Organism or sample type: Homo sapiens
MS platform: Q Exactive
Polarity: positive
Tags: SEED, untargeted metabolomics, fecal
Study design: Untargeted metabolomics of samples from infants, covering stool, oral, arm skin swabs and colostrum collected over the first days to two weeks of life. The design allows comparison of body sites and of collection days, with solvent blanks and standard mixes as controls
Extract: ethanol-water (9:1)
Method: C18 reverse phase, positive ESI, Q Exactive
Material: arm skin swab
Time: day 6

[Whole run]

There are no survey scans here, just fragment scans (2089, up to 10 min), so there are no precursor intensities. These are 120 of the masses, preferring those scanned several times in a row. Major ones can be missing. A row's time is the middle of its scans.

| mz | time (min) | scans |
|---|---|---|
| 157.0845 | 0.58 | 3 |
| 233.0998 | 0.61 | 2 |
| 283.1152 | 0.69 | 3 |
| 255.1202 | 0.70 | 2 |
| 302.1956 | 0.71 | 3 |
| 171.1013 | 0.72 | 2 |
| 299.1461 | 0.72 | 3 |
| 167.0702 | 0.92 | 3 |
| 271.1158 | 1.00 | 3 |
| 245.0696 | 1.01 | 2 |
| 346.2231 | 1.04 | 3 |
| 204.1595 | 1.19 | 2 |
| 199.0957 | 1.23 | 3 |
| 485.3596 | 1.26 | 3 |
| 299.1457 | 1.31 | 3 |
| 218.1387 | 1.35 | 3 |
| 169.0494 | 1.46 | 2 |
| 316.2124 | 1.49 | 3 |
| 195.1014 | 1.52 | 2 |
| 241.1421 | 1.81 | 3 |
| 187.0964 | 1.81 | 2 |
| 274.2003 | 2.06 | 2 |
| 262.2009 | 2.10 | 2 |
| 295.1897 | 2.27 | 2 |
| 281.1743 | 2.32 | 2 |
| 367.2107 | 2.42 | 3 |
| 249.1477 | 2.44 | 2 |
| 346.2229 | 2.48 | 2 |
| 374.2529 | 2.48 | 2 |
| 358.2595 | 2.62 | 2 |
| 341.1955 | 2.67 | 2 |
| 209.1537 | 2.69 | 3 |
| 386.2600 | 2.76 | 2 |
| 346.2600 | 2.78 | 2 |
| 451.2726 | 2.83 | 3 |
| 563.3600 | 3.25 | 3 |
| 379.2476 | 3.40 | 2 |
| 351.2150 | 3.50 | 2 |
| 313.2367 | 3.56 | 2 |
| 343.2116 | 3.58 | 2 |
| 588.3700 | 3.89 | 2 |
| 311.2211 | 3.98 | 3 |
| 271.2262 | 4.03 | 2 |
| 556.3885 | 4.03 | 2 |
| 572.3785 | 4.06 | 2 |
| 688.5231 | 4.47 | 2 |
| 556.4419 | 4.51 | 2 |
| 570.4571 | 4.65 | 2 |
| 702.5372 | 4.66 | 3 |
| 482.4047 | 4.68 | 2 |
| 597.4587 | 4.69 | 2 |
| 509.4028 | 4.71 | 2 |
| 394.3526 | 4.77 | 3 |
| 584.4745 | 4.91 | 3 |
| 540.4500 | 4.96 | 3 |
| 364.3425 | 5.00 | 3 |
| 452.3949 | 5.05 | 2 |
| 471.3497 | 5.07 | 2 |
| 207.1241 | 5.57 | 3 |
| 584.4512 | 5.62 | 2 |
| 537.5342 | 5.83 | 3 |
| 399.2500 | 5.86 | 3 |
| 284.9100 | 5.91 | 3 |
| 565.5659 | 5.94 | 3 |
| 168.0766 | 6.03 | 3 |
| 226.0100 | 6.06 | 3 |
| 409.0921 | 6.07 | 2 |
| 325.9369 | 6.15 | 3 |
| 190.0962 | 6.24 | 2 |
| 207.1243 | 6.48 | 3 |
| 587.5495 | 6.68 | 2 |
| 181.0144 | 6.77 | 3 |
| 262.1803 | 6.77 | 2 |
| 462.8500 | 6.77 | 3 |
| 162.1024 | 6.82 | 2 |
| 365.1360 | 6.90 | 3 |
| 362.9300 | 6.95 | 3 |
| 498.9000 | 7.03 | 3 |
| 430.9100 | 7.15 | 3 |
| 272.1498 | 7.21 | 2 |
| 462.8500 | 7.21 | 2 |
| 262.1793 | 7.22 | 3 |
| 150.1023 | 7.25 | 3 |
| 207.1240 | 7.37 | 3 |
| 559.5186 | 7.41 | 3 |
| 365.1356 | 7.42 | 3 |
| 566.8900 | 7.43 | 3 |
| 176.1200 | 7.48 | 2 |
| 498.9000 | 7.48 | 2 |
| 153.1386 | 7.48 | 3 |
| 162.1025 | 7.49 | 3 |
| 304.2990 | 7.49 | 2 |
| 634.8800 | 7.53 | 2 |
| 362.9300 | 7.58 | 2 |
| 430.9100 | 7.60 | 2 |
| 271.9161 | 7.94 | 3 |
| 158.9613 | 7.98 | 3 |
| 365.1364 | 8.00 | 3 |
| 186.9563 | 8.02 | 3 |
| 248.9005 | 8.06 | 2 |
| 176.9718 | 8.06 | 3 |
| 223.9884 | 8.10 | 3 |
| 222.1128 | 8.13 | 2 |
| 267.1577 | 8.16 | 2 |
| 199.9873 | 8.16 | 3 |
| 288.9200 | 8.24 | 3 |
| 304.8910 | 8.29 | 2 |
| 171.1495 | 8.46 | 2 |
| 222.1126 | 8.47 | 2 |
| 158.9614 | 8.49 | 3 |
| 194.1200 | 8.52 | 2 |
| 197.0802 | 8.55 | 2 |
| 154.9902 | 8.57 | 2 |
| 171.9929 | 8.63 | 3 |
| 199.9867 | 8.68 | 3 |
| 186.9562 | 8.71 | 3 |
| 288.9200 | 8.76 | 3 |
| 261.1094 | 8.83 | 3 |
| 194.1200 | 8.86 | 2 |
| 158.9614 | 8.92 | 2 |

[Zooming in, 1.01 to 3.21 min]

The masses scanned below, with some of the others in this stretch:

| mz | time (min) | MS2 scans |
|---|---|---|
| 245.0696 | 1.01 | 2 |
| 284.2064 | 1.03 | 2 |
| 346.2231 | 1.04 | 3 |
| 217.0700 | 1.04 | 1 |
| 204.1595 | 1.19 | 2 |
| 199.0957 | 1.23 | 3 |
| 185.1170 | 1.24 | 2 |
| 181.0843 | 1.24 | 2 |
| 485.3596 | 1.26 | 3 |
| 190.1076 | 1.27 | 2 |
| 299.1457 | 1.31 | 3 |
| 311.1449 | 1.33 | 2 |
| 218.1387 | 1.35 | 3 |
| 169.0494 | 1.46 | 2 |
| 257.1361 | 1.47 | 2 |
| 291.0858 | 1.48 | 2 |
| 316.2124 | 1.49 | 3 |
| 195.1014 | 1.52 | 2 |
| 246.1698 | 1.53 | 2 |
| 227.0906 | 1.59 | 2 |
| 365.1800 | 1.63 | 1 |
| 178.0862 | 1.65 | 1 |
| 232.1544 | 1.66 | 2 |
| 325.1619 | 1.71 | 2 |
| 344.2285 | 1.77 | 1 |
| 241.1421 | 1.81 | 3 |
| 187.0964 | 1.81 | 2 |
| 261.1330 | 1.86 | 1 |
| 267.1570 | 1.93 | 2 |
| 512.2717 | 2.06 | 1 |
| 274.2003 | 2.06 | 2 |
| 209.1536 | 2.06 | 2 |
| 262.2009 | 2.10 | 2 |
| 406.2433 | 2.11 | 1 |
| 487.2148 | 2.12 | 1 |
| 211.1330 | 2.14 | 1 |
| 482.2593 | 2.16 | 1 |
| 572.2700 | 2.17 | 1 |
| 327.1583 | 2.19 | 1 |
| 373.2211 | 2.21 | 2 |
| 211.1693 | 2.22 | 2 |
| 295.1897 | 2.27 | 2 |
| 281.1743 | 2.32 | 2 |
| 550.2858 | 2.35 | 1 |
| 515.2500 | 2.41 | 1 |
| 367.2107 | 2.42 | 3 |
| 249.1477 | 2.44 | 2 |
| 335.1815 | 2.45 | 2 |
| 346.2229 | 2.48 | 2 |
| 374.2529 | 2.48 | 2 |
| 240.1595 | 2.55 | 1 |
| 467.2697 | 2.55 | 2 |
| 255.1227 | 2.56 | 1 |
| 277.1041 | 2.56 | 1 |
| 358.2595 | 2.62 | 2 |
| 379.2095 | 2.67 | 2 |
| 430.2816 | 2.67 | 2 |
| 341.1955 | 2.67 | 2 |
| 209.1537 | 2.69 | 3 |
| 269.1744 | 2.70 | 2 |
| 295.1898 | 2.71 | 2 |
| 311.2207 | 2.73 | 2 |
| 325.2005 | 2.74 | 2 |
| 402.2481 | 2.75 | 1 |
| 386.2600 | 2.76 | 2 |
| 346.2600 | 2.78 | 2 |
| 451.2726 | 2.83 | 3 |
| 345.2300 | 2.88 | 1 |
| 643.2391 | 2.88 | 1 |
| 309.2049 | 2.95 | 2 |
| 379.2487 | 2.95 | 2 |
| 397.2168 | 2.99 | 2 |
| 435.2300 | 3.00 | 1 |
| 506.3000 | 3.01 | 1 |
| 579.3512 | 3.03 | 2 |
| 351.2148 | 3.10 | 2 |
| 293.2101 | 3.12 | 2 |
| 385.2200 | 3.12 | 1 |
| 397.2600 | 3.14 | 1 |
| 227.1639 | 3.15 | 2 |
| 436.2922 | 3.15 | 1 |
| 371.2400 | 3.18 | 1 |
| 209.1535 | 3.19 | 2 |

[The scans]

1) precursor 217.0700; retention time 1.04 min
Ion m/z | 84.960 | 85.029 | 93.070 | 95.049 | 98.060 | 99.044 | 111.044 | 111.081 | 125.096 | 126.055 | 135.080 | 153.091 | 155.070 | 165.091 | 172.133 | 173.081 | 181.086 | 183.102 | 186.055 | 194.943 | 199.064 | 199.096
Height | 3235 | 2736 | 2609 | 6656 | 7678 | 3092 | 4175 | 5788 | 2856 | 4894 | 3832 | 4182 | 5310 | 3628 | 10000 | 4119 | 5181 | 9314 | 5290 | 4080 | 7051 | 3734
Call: Losses from the precursor: CO2 to 173.081, C5H8O4 to 85.029. Fragments with one fitting formula: 93.070 C7H9+, 85.029 C4H5O2+.

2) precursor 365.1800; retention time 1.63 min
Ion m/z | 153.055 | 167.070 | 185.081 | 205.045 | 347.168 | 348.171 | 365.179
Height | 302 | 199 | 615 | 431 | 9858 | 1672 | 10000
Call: Ion C16H29O9+, likely [M+H]+ of C16H28O9; structure open. Another ion of the same compound would help confirm this.
Peaks:
m/z 365.179 precursor
m/z 347.168 C16H27O8+ (loss of H2O)
m/z 185.081 C9H13O4+ (loss of C7H16O5)

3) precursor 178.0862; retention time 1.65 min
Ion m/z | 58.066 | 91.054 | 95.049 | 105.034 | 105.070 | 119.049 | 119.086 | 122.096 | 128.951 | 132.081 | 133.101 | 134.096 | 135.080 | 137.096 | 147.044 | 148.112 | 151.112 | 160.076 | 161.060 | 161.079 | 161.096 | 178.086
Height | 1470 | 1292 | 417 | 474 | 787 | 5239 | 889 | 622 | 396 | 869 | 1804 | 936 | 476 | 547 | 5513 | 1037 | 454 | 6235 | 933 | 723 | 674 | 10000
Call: Ion formula C10H12NO2+; adduct and structure open.
Peaks:
m/z 178.086 precursor
m/z 161.060 C10H9O2+ (loss of NH3)
m/z 160.076 C10H10NO+ (loss of H2O)
m/z 147.044 C9H7O2+ (loss of CH5N)
m/z 135.080 C9H11O+ (loss of HNCO)
m/z 134.096 C9H12N+ (loss of CO2)
m/z 132.081 C9H10N+ (loss of CH2O2)
m/z 122.096 C8H12N+ (loss of C2O2)
m/z 119.086 C9H11+ (loss of CHNO2)
m/z 119.049 C8H7O+ (loss of C2H5NO)
m/z 105.070 C8H9+ (loss of C2H3NO2)
m/z 105.034 C7H5O+ (loss of C3H7NO)
m/z 95.049 C6H7O+ (loss of C4H5NO)
m/z 91.054 C7H7+ (loss of C3H5NO2)
m/z 58.066 C3H8N+ (loss of C7H4O2)

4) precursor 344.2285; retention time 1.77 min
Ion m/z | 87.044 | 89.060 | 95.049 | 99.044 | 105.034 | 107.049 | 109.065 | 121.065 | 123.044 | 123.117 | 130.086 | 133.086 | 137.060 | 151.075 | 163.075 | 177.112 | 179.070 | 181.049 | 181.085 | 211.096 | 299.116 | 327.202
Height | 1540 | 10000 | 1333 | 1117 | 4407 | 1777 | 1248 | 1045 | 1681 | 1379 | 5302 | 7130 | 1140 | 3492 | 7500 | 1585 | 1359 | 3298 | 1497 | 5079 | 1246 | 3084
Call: Ion formula C14H34NO8+; adduct and structure open.
Peaks:
m/z 327.202 C14H31O8+ (loss of NH3)
m/z 181.085 C10H13O3+
m/z 179.070 C10H11O3+
m/z 177.112 C8H17O4+
m/z 163.075 C10H11O2+
m/z 151.075 C9H11O2+
m/z 137.060 C8H9O2+
m/z 133.086 C6H13O3+
m/z 123.117 C9H15+
m/z 123.044 C7H7O2+
m/z 121.065 C8H9O+
m/z 109.065 C7H9O+
m/z 107.049 C7H7O+
m/z 105.034 C7H5O+
m/z 99.044 C5H7O2+
m/z 95.049 C6H7O+
m/z 89.060 C4H9O2+
m/z 87.044 C4H7O2+

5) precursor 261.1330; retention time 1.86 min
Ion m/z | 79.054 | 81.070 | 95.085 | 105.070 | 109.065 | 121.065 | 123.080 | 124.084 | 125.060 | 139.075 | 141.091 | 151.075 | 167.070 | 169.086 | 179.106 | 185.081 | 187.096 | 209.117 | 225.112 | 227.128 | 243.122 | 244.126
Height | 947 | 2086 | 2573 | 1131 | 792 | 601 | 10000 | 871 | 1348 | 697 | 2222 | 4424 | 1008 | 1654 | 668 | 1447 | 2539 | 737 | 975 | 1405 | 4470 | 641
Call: Ion C12H21O6+, likely [M+H]+ of C12H20O6; structure open.
Peaks:
m/z 243.122 C12H19O5+ (loss of H2O)
m/z 225.112 C12H17O4+ (loss of 2 H2O)
m/z 187.096 C9H15O4+ (loss of C3H6O2)
m/z 185.081 C9H13O4+ (loss of C3H8O2)
m/z 179.106 C11H15O2+
m/z 169.086 C9H13O3+ (loss of C3H8O3)
m/z 167.070 C9H11O3+
m/z 151.075 C9H11O2+
m/z 141.091 C8H13O2+ (loss of C4H8O4)
m/z 139.075 C8H11O2+ (loss of C4H10O4)
m/z 125.060 C7H9O2+ (loss of C5H12O4)
m/z 121.065 C8H9O+
m/z 109.065 C7H9O+ (loss of C5H12O5)
m/z 105.070 C8H9+
m/z 95.085 C7H11+ (loss of C5H10O6)
m/z 81.070 C6H9+ (loss of C6H12O6)
m/z 79.054 C6H7+ (loss of C6H14O6)

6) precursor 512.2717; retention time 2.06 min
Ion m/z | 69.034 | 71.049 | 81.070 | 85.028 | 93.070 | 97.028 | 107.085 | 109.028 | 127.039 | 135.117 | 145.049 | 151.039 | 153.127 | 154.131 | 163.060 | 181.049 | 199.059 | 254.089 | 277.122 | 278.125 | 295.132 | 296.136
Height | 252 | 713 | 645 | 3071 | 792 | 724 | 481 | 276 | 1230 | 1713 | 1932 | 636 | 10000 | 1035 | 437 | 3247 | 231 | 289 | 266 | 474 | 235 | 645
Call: Ion C22H42NO12+, likely [M+NH4]+ of C22H38O12; structure open.
Peaks:
m/z 296.136 C11H22NO8+
m/z 278.125 C11H20NO7+
m/z 181.049 C9H9O4+
m/z 163.060 C6H11O5+
m/z 153.127 C10H17O+
m/z 151.039 C8H7O3+
m/z 145.049 C6H9O4+
m/z 135.117 C10H15+
m/z 127.039 C6H7O3+
m/z 107.085 C8H11+
m/z 97.028 C5H5O2+
m/z 93.070 C7H9+
m/z 85.028 C4H5O2+
m/z 81.070 C6H9+
m/z 71.049 C4H7O+

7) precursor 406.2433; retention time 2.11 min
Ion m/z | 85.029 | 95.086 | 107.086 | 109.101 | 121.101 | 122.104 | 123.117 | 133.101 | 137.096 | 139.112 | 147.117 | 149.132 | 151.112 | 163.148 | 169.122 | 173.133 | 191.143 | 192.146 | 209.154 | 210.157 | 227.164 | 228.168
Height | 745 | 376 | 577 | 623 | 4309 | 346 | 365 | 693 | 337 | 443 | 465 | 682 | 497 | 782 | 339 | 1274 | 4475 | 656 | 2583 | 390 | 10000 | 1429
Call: Ion C19H36NO8+, likely [M+NH4]+ of C19H32O8; structure open.
Peaks:
m/z 227.164 C13H23O3+ (loss of C6H13NO5)
m/z 209.154 C13H21O2+ (loss of C6H15NO6)
m/z 191.143 C13H19O+
m/z 173.133 C13H17+
m/z 163.148 C12H19+
m/z 151.112 C10H15O+
m/z 149.132 C11H17+
m/z 147.117 C11H15+
m/z 139.112 C9H15O+
m/z 133.101 C10H13+
m/z 109.101 C8H13+
m/z 107.086 C8H11+
m/z 85.029 C4H5O2+

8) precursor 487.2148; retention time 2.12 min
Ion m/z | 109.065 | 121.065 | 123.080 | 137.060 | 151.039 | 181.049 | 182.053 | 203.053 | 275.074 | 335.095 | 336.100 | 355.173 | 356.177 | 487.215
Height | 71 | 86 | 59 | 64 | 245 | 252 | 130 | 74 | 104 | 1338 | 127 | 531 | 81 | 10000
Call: Ion C21H36NaO11+, likely [M+Na]+ of C21H36O11; structure open.
Peaks:
m/z 487.215 precursor
m/z 355.173 C16H28NaO7+ (loss of C5H8O4)
m/z 335.095 C11H20NaO10+ (loss of C10H16O)
m/z 275.074 C9H16NaO8+
m/z 203.053 C6H12NaO6+
m/z 181.049 C9H9O4+
m/z 151.039 C8H7O3+
m/z 137.060 C8H9O2+
m/z 121.065 C8H9O+
m/z 109.065 C7H9O+

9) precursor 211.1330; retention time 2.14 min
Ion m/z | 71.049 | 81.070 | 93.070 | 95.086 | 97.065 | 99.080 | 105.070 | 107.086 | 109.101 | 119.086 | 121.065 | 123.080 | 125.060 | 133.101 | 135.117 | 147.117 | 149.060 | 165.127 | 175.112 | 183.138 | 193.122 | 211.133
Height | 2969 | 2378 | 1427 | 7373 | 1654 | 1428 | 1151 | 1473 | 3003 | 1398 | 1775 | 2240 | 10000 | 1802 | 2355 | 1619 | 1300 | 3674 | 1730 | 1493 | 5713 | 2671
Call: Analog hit: 5-(6-Methyl-6-hydroxyheptyl)furan-2(5H)-one | CC(C)(O)CCCCCC1C=CC(=O)O1 | [M+H-H2O]+ | delta +15.9949 | +O. That gives C12H19O3+. The formula is firmer than the structure.
Peaks:
m/z 211.133 precursor
m/z 193.122 C12H17O2+ (loss of H2O)
m/z 175.112 C12H15O+ (loss of 2 H2O)
m/z 165.127 C11H17O+ (loss of CH2O2)
m/z 147.117 C11H15+ (loss of CH2O2 + H2O)
m/z 135.117 C10H15+ (loss of C2H4O3)
m/z 133.101 C10H13+ (loss of C2H6O3)
m/z 125.060 C7H9O2+ (loss of C5H10O)
m/z 121.065 C8H9O+ (loss of C4H10O2)
m/z 119.086 C9H11+ (loss of C3H8O3)
m/z 109.101 C8H13+ (loss of C4H6O3)
m/z 107.086 C8H11+ (loss of C4H8O3)
m/z 105.070 C8H9+ (loss of C4H10O3)
m/z 99.080 C6H11O+ (loss of C6H8O2)
m/z 97.065 C6H9O+ (loss of C6H10O2)
m/z 95.086 C7H11+ (loss of C5H8O3)
m/z 93.070 C7H9+ (loss of C5H10O3)
m/z 81.070 C6H9+ (loss of C6H10O3)
m/z 71.049 C4H7O+ (loss of C8H12O2)

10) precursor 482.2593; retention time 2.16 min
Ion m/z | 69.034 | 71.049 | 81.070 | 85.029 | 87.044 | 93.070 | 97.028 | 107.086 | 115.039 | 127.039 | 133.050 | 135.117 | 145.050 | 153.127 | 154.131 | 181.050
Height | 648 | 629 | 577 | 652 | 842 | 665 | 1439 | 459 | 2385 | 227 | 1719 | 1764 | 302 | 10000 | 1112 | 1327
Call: Comes out with scan 8, and the two masses fit one molecule, C21H36O11, as [M+Na]+ there and [M+NH4]+ here. So this ion is probably C21H40NO11+.
Peaks:
m/z 153.127 C10H17O+
m/z 145.050 C6H9O4+
m/z 135.117 C10H15+
m/z 133.050 C5H9O4+
m/z 127.039 C6H7O3+
m/z 115.039 C5H7O3+
m/z 107.086 C8H11+
m/z 97.028 C5H5O2+
m/z 93.070 C7H9+
m/z 87.044 C4H7O2+
m/z 85.029 C4H5O2+
m/z 81.070 C6H9+
m/z 69.034 C4H5O+

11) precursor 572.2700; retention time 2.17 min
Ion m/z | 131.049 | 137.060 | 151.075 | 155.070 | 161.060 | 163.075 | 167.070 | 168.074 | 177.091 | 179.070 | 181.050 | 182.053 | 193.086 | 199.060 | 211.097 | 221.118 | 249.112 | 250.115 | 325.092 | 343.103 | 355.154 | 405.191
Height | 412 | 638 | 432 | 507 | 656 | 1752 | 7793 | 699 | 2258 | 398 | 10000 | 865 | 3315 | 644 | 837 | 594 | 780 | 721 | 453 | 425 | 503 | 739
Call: Ion C27H42NO12+, likely [M+NH4]+ of C27H38O12; structure open.
Peaks:
m/z 405.191 C22H29O7+ (loss of C5H13NO5)
m/z 343.103 C15H19O9+
m/z 325.092 C15H17O8+
m/z 249.112 C14H17O4+
m/z 221.118 C13H17O3+
m/z 211.097 C11H15O4+
m/z 199.060 C9H11O5+
m/z 193.086 C11H13O3+
m/z 181.050 C9H9O4+
m/z 177.091 C11H13O2+
m/z 167.070 C9H11O3+
m/z 163.075 C10H11O2+
m/z 161.060 C10H9O2+
m/z 155.070 C8H11O3+
m/z 151.075 C9H11O2+
m/z 137.060 C8H9O2+
m/z 131.049 C9H7O+

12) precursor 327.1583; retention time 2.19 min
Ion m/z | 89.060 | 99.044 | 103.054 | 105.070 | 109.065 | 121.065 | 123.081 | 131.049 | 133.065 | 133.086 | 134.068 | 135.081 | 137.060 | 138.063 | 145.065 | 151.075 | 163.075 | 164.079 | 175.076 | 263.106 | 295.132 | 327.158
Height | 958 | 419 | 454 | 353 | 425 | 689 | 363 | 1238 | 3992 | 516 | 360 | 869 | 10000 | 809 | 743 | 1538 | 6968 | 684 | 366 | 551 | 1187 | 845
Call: Ion formula C20H23O4+; adduct and structure open.
Peaks:
m/z 327.158 precursor
m/z 295.132 C19H19O3+ (loss of CH4O)
m/z 263.106 C18H15O2+
m/z 163.075 C10H11O2+ (loss of C10H12O2)
m/z 151.075 C9H11O2+ (loss of C11H12O2)
m/z 145.065 C10H9O+ (loss of C10H14O3)
m/z 137.060 C8H9O2+ (loss of C12H14O2)
m/z 135.081 C9H11O+ (loss of C11H12O3)
m/z 133.065 C9H9O+ (loss of C11H14O3)
m/z 131.049 C9H7O+ (loss of C11H16O3)
m/z 121.065 C8H9O+
m/z 109.065 C7H9O+
m/z 103.054 C8H7+
m/z 99.044 C5H7O2+

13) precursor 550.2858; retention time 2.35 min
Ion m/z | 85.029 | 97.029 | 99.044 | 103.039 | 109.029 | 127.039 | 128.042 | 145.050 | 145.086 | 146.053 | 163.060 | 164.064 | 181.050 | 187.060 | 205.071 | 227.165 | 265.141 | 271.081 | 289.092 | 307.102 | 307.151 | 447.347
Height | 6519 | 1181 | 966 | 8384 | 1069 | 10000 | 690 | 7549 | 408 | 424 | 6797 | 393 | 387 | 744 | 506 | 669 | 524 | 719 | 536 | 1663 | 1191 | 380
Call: Ion C25H44NO12+, likely [M+NH4]+ of C25H40O12; structure open.
Peaks:
m/z 307.102 C12H19O9+
m/z 289.092 C12H17O8+
m/z 271.081 C12H15O7+
m/z 227.165 C13H23O3+
m/z 205.071 C8H13O6+
m/z 187.060 C8H11O5+
m/z 163.060 C6H11O5+
m/z 145.086 C7H13O3+
m/z 145.050 C6H9O4+
m/z 127.039 C6H7O3+
m/z 109.029 C6H5O2+
m/z 103.039 C4H7O3+
m/z 99.044 C5H7O2+
m/z 97.029 C5H5O2+
m/z 85.029 C4H5O2+

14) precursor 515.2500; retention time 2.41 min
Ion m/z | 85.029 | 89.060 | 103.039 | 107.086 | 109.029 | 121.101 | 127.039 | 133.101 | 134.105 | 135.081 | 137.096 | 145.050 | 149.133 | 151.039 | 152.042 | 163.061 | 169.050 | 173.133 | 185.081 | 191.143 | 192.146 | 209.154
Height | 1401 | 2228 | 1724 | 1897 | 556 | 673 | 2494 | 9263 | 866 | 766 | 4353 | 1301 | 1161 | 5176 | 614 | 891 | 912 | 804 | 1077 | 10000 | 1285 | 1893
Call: Ion C25H39O11+, likely [M+H]+ of C25H38O11; structure open. Class: Saccharolipids.
Peaks:
m/z 209.154 C13H21O2+
m/z 191.143 C13H19O+
m/z 185.081 C9H13O4+
m/z 173.133 C13H17+
m/z 169.050 C8H9O4+
m/z 163.061 C6H11O5+
m/z 151.039 C8H7O3+
m/z 149.133 C11H17+
m/z 145.050 C6H9O4+
m/z 137.096 C9H13O+
m/z 135.081 C9H11O+
m/z 133.101 C10H13+
m/z 127.039 C6H7O3+
m/z 109.029 C6H5O2+
m/z 107.086 C8H11+
m/z 103.039 C4H7O3+
m/z 89.060 C4H9O2+
m/z 85.029 C4H5O2+
Structure candidates for C25H38O11 [M+H]+, most likely first:
CC1=CC(=O)CC(C)(C)C1C=CC(C)OC1OC(CO)C(O)C(OC(=O)CC(C)(O)CC(=O)O)C1O (in silico): 8%
CC1=CC(=O)CC(C)(C)C1C=CC(C)OC1OC(COC(=O)CC(C)(O)CC(=O)O)C(O)C(O)C1O (in silico): 7%
none of these: 85%

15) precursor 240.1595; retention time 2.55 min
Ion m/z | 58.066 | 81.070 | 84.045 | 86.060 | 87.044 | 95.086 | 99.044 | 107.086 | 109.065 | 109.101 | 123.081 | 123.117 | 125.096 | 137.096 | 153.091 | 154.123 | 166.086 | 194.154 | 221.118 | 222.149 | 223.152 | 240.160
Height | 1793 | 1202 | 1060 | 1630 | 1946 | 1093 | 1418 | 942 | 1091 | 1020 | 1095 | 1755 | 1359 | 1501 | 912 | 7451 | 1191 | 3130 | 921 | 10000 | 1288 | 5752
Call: Ion C13H22NO3+, likely [M+H]+ of C13H21NO3; structure open.
Peaks:
m/z 240.160 precursor
m/z 222.149 C13H20NO2+ (loss of H2O)
m/z 194.154 C12H20NO+ (loss of CH2O2)
m/z 166.086 C9H12NO2+ (loss of C4H10O)
m/z 154.123 C9H16NO+ (loss of C4H6O2)
m/z 153.091 C9H13O2+ (loss of C4H9NO)
m/z 137.096 C9H13O+ (loss of C4H9NO2)
m/z 123.117 C9H15+ (loss of C4H7NO3)
m/z 109.101 C8H13+ (loss of C5H9NO3)
m/z 109.065 C7H9O+ (loss of C6H13NO2)
m/z 107.086 C8H11+ (loss of C5H11NO3)
m/z 99.044 C5H7O2+ (loss of C8H15NO)
m/z 95.086 C7H11+ (loss of C6H11NO3)
m/z 87.044 C4H7O2+ (loss of C9H15NO)
m/z 86.060 C4H8NO+ (loss of C9H14O2)
m/z 84.045 C4H6NO+ (loss of C9H16O2)
m/z 81.070 C6H9+ (loss of C7H13NO3)
m/z 58.066 C3H8N+ (loss of C10H14O3)

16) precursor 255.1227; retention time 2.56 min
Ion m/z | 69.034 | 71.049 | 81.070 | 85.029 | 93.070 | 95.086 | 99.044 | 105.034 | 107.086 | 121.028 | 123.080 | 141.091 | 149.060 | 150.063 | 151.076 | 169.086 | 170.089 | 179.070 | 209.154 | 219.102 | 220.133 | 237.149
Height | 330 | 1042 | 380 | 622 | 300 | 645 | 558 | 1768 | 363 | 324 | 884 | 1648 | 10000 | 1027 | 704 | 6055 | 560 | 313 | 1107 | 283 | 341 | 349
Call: Tentatively 2-[2-(2-hydroxyethoxy)ethoxy]ethyl benzoate, O=C(OCCOCCOCCO)c1ccccc1 (C13H18O5, [M+H]+). Class: Benzene and substituted derivatives.
Peaks:
m/z 169.086 C9H13O3+ (loss of C4H6O2)
m/z 151.076 C9H11O2+ (loss of C4H8O3)
m/z 149.060 C9H9O2+ (loss of C4H10O3)
m/z 141.091 C8H13O2+ (loss of C5H6O3)
m/z 105.034 C7H5O+ (loss of C6H14O4)
m/z 99.044 C5H7O2+ (loss of C8H12O3)
m/z 95.086 C7H11+ (loss of C6H8O5)
m/z 85.029 C4H5O2+ (loss of C9H14O3)
m/z 71.049 C4H7O+ (loss of C9H12O4)
Structure candidates for C13H18O5 [M+H]+, most likely first:
2-[2-(2-hydroxyethoxy)ethoxy]ethyl benzoate, O=C(OCCOCCOCCO)c1ccccc1: 60%
none of these: 40%

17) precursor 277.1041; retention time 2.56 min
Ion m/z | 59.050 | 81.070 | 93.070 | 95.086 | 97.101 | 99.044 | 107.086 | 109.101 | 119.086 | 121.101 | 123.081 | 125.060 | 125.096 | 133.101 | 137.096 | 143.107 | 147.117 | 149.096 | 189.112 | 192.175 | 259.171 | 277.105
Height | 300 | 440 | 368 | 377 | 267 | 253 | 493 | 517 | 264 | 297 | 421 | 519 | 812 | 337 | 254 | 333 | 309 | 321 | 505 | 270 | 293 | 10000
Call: Elutes with scan 16, and together they fit one molecule, C13H18O5, as [M+H]+ there and [M+Na]+ here. The ion is then C13H18NaO5+.
Peaks:
m/z 277.105 precursor
m/z 189.112 C9H17O4+ (loss of C4HNaO)
m/z 149.096 C10H13O+ (loss of C3H5NaO4)
m/z 147.117 C11H15+ (loss of C2H3NaO5)
m/z 143.107 C8H15O2+ (loss of C5H3NaO3)
m/z 137.096 C9H13O+ (loss of C4H5NaO4)
m/z 133.101 C10H13+ (loss of C3H5NaO5)
m/z 125.060 C7H9O2+ (loss of C6H9NaO3)
m/z 119.086 C9H11+ (loss of C4H7NaO5)
m/z 109.101 C8H13+ (loss of C5H5NaO5)
m/z 107.086 C8H11+ (loss of C5H7NaO5)
m/z 99.044 C5H7O2+ (loss of C8H11NaO3)
m/z 97.101 C7H13+ (loss of C6H5NaO5)
m/z 95.086 C7H11+ (loss of C6H7NaO5)
m/z 93.070 C7H9+ (loss of C6H9NaO5)
m/z 81.070 C6H9+ (loss of C7H9NaO5)
m/z 59.050 C3H7O+

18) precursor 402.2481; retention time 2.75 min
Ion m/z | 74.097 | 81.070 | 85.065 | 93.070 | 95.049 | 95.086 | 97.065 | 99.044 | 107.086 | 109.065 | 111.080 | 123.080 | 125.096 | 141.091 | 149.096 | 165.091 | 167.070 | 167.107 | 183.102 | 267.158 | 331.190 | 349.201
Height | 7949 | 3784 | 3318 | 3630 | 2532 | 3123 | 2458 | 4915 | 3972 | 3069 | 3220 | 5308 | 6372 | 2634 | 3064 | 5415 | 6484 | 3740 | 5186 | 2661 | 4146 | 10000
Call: Best ion formula, uncertain: C20H36NO7+.
Peaks:
m/z 349.201 C20H29O5+ (loss of 2 H2O + NH3)
m/z 331.190 C20H27O4+
m/z 267.158 C15H23O4+ (loss of C5H13NO3)
m/z 183.102 C10H15O3+
m/z 167.107 C10H15O2+
m/z 167.070 C9H11O3+
m/z 165.091 C10H13O2+
m/z 149.096 C10H13O+
m/z 141.091 C8H13O2+
m/z 111.080 C7H11O+
m/z 109.065 C7H9O+
m/z 107.086 C8H11+
m/z 99.044 C5H7O2+
m/z 97.065 C6H9O+
m/z 95.086 C7H11+
m/z 95.049 C6H7O+
m/z 93.070 C7H9+
m/z 85.065 C5H9O+
m/z 81.070 C6H9+

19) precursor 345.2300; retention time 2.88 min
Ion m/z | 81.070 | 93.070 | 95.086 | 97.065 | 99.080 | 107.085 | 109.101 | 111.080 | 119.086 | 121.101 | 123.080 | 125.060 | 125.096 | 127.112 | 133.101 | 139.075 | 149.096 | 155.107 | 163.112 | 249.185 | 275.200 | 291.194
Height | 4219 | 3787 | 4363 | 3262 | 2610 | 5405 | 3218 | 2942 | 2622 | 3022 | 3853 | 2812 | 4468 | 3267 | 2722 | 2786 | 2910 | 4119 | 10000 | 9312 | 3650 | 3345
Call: Ion formula C18H33O6+; adduct and structure open. Another ion of the same compound would help confirm this.
Peaks:
m/z 291.194 C18H27O3+ (loss of 3 H2O)
m/z 249.185 C16H25O2+
m/z 163.112 C11H15O+
m/z 155.107 C9H15O2+ (loss of C9H18O4)
m/z 149.096 C10H13O+
m/z 139.075 C8H11O2+
m/z 133.101 C10H13+
m/z 127.112 C8H15O+
m/z 125.060 C7H9O2+
m/z 119.086 C9H11+
m/z 111.080 C7H11O+
m/z 109.101 C8H13+
m/z 107.085 C8H11+
m/z 99.080 C6H11O+
m/z 97.065 C6H9O+
m/z 95.086 C7H11+
m/z 93.070 C7H9+
m/z 81.070 C6H9+

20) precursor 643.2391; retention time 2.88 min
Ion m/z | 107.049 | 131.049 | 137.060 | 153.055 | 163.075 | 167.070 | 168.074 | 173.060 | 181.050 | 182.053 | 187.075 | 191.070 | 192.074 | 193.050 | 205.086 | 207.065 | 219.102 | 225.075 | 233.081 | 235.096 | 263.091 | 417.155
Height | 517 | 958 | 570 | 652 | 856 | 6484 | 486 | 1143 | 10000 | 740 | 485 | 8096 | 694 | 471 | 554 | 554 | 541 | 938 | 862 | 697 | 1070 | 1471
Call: Ion C33H39O13+, likely [M+H]+ of C33H38O13; structure open. Class: Furanoid lignans.
Peaks:
m/z 417.155 C22H25O8+
m/z 263.091 C14H15O5+
m/z 235.096 C13H15O4+
m/z 233.081 C13H13O4+
m/z 225.075 C11H13O5+
m/z 219.102 C13H15O3+
m/z 207.065 C11H11O4+
m/z 205.086 C12H13O3+
m/z 193.050 C10H9O4+
m/z 191.070 C11H11O3+
m/z 187.075 C12H11O2+
m/z 181.050 C9H9O4+
m/z 173.060 C11H9O2+
m/z 167.070 C9H11O3+
m/z 163.075 C10H11O2+
m/z 153.055 C8H9O3+
m/z 137.060 C8H9O2+
m/z 131.049 C9H7O+
m/z 107.049 C7H7O+

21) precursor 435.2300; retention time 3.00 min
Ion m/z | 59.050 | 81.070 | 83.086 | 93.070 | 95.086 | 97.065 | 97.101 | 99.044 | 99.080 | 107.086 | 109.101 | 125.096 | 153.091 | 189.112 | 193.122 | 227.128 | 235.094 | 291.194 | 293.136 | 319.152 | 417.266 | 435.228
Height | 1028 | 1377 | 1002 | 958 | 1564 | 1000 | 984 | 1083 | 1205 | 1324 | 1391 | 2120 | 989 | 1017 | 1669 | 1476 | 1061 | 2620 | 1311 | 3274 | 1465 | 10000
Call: Best ion formula, uncertain: C26H36KO3+. Another ion of the same compound would help confirm this.
Peaks:
m/z 435.228 precursor
m/z 291.194 C18H27O3+ (loss of C8H9K)
m/z 193.122 C12H17O2+
m/z 153.091 C9H13O2+
m/z 109.101 C8H13+
m/z 107.086 C8H11+
m/z 99.080 C6H11O+
m/z 99.044 C5H7O2+
m/z 97.101 C7H13+
m/z 97.065 C6H9O+
m/z 95.086 C7H11+
m/z 93.070 C7H9+
m/z 83.086 C6H11+
m/z 81.070 C6H9+
m/z 59.050 C3H7O+

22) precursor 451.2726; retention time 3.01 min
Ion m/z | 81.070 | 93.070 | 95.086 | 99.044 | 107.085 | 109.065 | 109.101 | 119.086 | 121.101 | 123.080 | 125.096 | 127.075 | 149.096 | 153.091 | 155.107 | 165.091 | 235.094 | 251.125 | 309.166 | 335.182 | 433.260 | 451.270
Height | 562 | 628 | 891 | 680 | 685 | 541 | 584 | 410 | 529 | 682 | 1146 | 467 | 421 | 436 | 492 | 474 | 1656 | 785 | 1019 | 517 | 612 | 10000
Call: Best ion formula, uncertain: C21H40NO9+. The selected precursor is its M+1 isotope peak.

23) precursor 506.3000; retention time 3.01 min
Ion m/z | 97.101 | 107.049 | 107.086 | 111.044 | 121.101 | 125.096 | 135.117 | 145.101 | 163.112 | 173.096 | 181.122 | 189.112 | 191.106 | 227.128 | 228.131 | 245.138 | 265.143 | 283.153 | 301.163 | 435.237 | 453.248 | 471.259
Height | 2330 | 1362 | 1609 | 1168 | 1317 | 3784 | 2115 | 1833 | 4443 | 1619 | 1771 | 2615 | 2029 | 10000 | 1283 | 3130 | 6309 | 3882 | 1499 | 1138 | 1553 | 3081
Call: Best ion formula, uncertain: C24H44NO10+.
Peaks:
m/z 471.259 C24H39O9+ (loss of H2O + NH3)
m/z 453.248 C24H37O8+ (loss of 2 H2O + NH3)
m/z 435.237 C24H35O7+
m/z 301.163 C15H25O6+
m/z 283.153 C15H23O5+
m/z 265.143 C15H21O4+
m/z 245.138 C12H21O5+
m/z 227.128 C12H19O4+
m/z 191.106 C12H15O2+
m/z 189.112 C9H17O4+
m/z 181.122 C11H17O2+
m/z 173.096 C12H13O+
m/z 163.112 C11H15O+
m/z 145.101 C11H13+
m/z 135.117 C10H15+
m/z 111.044 C6H7O2+
m/z 107.086 C8H11+
m/z 107.049 C7H7O+
m/z 97.101 C7H13+

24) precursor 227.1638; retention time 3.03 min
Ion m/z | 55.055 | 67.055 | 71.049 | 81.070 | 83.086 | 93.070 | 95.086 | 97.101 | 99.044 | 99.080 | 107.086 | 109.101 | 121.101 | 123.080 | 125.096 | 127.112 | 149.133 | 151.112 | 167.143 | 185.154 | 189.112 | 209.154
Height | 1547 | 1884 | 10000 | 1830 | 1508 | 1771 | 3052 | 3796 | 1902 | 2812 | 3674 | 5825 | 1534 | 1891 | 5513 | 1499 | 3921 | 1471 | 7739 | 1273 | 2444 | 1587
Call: Level 3: related to the [M+H]+ ion of Jasmonic acid, CCC=CCC1C(=O)CCC1CC(=O)O, with +CH4 (+16.0313 Da). Formula C13H22O3, [M+H]+. The scaffold is a hypothesis.
Peaks:
m/z 167.143 C11H19O+ (loss of C2H4O2)
m/z 151.112 C10H15O+ (loss of C3H8O2)
m/z 149.133 C11H17+ (loss of C2H6O3)
m/z 109.101 C8H13+ (loss of C5H10O3)
m/z 107.086 C8H11+ (loss of C5H12O3)
m/z 99.080 C6H11O+ (loss of C7H12O2)
m/z 99.044 C5H7O2+ (loss of C8H16O)
m/z 97.101 C7H13+ (loss of C6H10O3)
m/z 95.086 C7H11+ (loss of C6H12O3)
m/z 93.070 C7H9+ (loss of C6H14O3)
m/z 83.086 C6H11+ (loss of C7H12O3)
m/z 81.070 C6H9+ (loss of C7H14O3)
m/z 71.049 C4H7O+ (loss of C9H16O2)
m/z 67.055 C5H7+ (loss of C8H16O3)
m/z 55.055 C4H7+ (loss of C9H16O3)

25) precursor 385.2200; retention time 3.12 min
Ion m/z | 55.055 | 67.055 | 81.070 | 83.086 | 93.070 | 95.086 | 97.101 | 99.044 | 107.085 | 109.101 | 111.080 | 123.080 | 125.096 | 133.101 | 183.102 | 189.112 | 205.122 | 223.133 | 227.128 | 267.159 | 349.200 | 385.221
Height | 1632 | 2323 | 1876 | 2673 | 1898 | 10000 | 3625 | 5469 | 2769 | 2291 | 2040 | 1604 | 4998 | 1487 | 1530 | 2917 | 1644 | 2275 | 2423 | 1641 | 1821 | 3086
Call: Ion formula C20H33O7+; adduct and structure open. Another ion of the same compound would help confirm this.
Peaks:
m/z 385.221 precursor
m/z 349.200 C20H29O5+ (loss of 2 H2O)
m/z 267.159 C15H23O4+ (loss of C5H10O3)
m/z 227.128 C12H19O4+ (loss of C8H14O3)
m/z 223.133 C13H19O3+ (loss of C7H14O4)
m/z 205.122 C13H17O2+ (loss of C7H16O5)
m/z 189.112 C9H17O4+ (loss of C11H16O3)
m/z 183.102 C10H15O3+
m/z 133.101 C10H13+
m/z 111.080 C7H11O+
m/z 109.101 C8H13+
m/z 107.085 C8H11+
m/z 99.044 C5H7O2+
m/z 97.101 C7H13+
m/z 95.086 C7H11+
m/z 93.070 C7H9+
m/z 83.086 C6H11+
m/z 81.070 C6H9+
m/z 67.055 C5H7+
m/z 55.055 C4H7+

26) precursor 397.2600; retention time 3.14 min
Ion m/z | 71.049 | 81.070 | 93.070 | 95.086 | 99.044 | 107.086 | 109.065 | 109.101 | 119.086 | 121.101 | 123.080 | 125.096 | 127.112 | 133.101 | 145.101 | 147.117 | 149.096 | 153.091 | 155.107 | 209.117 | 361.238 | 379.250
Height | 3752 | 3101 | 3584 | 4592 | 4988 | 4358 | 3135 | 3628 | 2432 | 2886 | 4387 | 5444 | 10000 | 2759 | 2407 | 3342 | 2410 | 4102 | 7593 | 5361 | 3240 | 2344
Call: Ion formula C22H37O6+; adduct and structure open. Another ion of the same compound would help confirm this.
Peaks:
m/z 379.250 C22H35O5+ (loss of H2O)
m/z 361.238 C22H33O4+ (loss of 2 H2O)
m/z 209.117 C12H17O3+ (loss of C10H20O3)
m/z 155.107 C9H15O2+
m/z 153.091 C9H13O2+
m/z 149.096 C10H13O+
m/z 147.117 C11H15+
m/z 145.101 C11H13+
m/z 133.101 C10H13+
m/z 127.112 C8H15O+
m/z 119.086 C9H11+
m/z 109.101 C8H13+
m/z 109.065 C7H9O+
m/z 107.086 C8H11+
m/z 99.044 C5H7O2+
m/z 95.086 C7H11+
m/z 93.070 C7H9+
m/z 81.070 C6H9+
m/z 71.049 C4H7O+

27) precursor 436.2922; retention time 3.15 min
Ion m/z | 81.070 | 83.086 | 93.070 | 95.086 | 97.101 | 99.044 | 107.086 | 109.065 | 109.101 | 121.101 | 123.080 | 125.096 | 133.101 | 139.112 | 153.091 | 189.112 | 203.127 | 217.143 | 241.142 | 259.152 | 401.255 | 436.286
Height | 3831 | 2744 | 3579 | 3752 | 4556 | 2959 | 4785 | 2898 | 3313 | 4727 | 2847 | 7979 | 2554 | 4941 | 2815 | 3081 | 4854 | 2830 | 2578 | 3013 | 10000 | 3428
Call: Best ion formula, uncertain: C21H42NO8+.
Peaks:
m/z 436.286 precursor
m/z 401.255 C21H37O7+ (loss of H2O + NH3)
m/z 259.152 C13H23O5+ (loss of C8H19NO3)
m/z 217.143 C11H21O4+
m/z 203.127 C10H19O4+
m/z 189.112 C9H17O4+
m/z 153.091 C9H13O2+
m/z 139.112 C9H15O+
m/z 133.101 C10H13+
m/z 109.101 C8H13+
m/z 109.065 C7H9O+
m/z 107.086 C8H11+
m/z 99.044 C5H7O2+
m/z 97.101 C7H13+
m/z 95.086 C7H11+
m/z 93.070 C7H9+
m/z 83.086 C6H11+
m/z 81.070 C6H9+

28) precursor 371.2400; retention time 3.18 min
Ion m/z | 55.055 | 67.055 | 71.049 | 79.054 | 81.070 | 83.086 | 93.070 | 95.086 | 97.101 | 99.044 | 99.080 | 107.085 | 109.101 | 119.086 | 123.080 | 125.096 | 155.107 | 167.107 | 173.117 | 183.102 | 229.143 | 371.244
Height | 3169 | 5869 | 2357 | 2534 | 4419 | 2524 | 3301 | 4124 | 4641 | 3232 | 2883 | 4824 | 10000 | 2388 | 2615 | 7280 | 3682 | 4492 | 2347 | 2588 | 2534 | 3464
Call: Ion formula C20H35O6+; adduct and structure open. Another ion of the same compound would help confirm this.
Peaks:
m/z 371.244 precursor
m/z 229.143 C12H21O4+ (loss of C8H14O2)
m/z 183.102 C10H15O3+ (loss of C10H20O3)
m/z 173.117 C9H17O3+ (loss of C11H18O3)
m/z 167.107 C10H15O2+
m/z 155.107 C9H15O2+
m/z 119.086 C9H11+
m/z 109.101 C8H13+
m/z 107.085 C8H11+
m/z 99.080 C6H11O+
m/z 99.044 C5H7O2+
m/z 97.101 C7H13+
m/z 95.086 C7H11+
m/z 93.070 C7H9+
m/z 83.086 C6H11+
m/z 81.070 C6H9+
m/z 79.054 C6H7+
m/z 71.049 C4H7O+
m/z 67.055 C5H7+
m/z 55.055 C4H7+

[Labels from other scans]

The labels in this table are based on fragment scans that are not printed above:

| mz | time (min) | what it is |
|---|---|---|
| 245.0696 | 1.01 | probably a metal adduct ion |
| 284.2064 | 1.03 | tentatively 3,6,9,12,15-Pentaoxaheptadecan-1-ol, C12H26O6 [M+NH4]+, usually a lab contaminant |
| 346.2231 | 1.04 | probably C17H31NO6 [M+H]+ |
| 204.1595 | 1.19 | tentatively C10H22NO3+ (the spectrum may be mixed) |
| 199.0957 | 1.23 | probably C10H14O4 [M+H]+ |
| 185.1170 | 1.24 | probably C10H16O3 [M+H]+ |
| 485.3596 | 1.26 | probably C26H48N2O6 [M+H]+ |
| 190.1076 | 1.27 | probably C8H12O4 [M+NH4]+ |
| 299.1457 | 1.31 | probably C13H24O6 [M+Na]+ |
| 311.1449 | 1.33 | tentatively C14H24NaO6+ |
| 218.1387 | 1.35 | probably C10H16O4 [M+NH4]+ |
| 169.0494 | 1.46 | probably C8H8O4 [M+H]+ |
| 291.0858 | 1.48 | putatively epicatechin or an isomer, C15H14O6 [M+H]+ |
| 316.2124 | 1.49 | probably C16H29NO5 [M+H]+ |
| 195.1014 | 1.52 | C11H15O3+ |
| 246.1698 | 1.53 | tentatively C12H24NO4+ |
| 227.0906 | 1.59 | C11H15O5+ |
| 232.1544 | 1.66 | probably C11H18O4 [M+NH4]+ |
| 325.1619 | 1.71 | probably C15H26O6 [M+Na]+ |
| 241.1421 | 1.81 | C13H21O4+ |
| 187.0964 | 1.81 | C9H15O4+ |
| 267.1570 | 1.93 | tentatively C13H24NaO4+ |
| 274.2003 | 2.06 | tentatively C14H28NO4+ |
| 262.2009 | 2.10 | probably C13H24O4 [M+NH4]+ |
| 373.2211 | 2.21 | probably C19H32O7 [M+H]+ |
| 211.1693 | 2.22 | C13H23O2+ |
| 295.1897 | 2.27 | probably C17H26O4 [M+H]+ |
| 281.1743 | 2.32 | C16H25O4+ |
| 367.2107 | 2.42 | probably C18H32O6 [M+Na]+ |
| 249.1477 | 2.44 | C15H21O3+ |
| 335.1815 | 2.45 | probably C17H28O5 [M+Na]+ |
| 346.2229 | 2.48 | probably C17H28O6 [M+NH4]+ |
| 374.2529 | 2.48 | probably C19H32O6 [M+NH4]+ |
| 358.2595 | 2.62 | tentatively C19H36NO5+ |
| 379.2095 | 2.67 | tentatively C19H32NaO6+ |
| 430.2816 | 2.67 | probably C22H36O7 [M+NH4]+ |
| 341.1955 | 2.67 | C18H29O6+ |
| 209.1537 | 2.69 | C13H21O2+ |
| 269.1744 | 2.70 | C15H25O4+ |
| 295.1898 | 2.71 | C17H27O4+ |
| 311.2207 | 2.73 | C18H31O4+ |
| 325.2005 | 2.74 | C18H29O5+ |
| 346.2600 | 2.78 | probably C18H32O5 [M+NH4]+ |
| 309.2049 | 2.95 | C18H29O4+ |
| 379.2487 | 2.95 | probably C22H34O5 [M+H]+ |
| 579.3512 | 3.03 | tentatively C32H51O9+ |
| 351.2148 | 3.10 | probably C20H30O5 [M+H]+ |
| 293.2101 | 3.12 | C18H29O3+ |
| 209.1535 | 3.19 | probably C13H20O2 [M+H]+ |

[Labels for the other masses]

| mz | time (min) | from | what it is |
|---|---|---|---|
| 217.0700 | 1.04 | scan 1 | no label |
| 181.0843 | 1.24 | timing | probably [M+H-H2O]+ of the molecule that gives 199.0957 (C10H14O4) |
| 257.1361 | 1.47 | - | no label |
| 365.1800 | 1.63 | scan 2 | probably C16H28O9 [M+H]+ |
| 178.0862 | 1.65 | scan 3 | C10H12NO2+ |
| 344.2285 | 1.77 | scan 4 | C14H34NO8+ |
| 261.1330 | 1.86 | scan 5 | probably C12H20O6 [M+H]+ |
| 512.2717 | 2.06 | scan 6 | probably C22H38O12 [M+NH4]+ |
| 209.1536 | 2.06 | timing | probably [M+H-2H2O]+ of the molecule that gives 262.2009 (C13H24O4) |
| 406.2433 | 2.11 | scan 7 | probably C19H32O8 [M+NH4]+ |
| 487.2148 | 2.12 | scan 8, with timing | probably [M+Na]+ of the molecule that gives 482.2593 (C21H36O11) |
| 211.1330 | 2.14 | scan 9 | C12H19O3+ |
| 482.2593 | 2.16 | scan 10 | probably C21H36O11 [M+NH4]+ |
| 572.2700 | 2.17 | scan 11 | probably C27H38O12 [M+NH4]+ |
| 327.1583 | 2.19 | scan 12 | C20H23O4+ |
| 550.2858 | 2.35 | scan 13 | probably C25H40O12 [M+NH4]+ |
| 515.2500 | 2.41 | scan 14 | probably C25H38O11 [M+H]+ |
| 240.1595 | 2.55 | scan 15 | probably C13H21NO3 [M+H]+ |
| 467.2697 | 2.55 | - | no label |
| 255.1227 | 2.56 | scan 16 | tentatively 2-[2-(2-hydroxyethoxy)ethoxy]ethyl benzoate, C13H18O5 [M+H]+, usually a lab contaminant |
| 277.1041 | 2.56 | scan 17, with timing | probably [M+Na]+ of the molecule that gives 255.1227 (tentatively 2-[2-(2-hydroxyethoxy)ethoxy]ethyl benzoate), usually a lab contaminant |
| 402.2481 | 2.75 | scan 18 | tentatively C20H36NO7+ |
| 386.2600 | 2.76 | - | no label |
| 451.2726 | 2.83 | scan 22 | perhaps an isotope peak of C21H40NO9+ |
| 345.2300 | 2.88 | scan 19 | probably C18H33O6+ |
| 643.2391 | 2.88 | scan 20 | probably C33H38O13 [M+H]+ |
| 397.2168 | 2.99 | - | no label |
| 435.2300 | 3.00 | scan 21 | tentatively C26H36KO3+ |
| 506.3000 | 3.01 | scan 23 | tentatively C24H44NO10+ |
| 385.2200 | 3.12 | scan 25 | probably C20H33O7+ |
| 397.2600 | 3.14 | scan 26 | probably C22H37O6+ |
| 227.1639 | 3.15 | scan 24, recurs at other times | probably C13H22O3 [M+H]+ (perhaps background, or a peak's tail) |
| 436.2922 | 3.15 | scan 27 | tentatively C21H42NO8+ |
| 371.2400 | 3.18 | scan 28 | probably C20H35O6+ |

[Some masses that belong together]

- At 1.23 min, 2 masses probably come from one molecule, C10H14O4: 199.0957 [M+H]+ and 181.0843 [M+H-H2O]+.
- At 2.10 min, 2 masses probably come from one molecule, C13H24O4: 262.2009 [M+NH4]+ and 209.1536 [M+H-2H2O]+.
- At 2.16 min, 2 masses probably come from one molecule, C21H36O11: 482.2593 [M+NH4]+ and 487.2148 [M+Na]+.
- At 2.56 min, 2 masses probably come from one molecule, tentatively 2-[2-(2-hydroxyethoxy)ethoxy]ethyl benzoate (C13H18O5), usually a lab contaminant: 255.1227 [M+H]+ and 277.1041 [M+Na]+.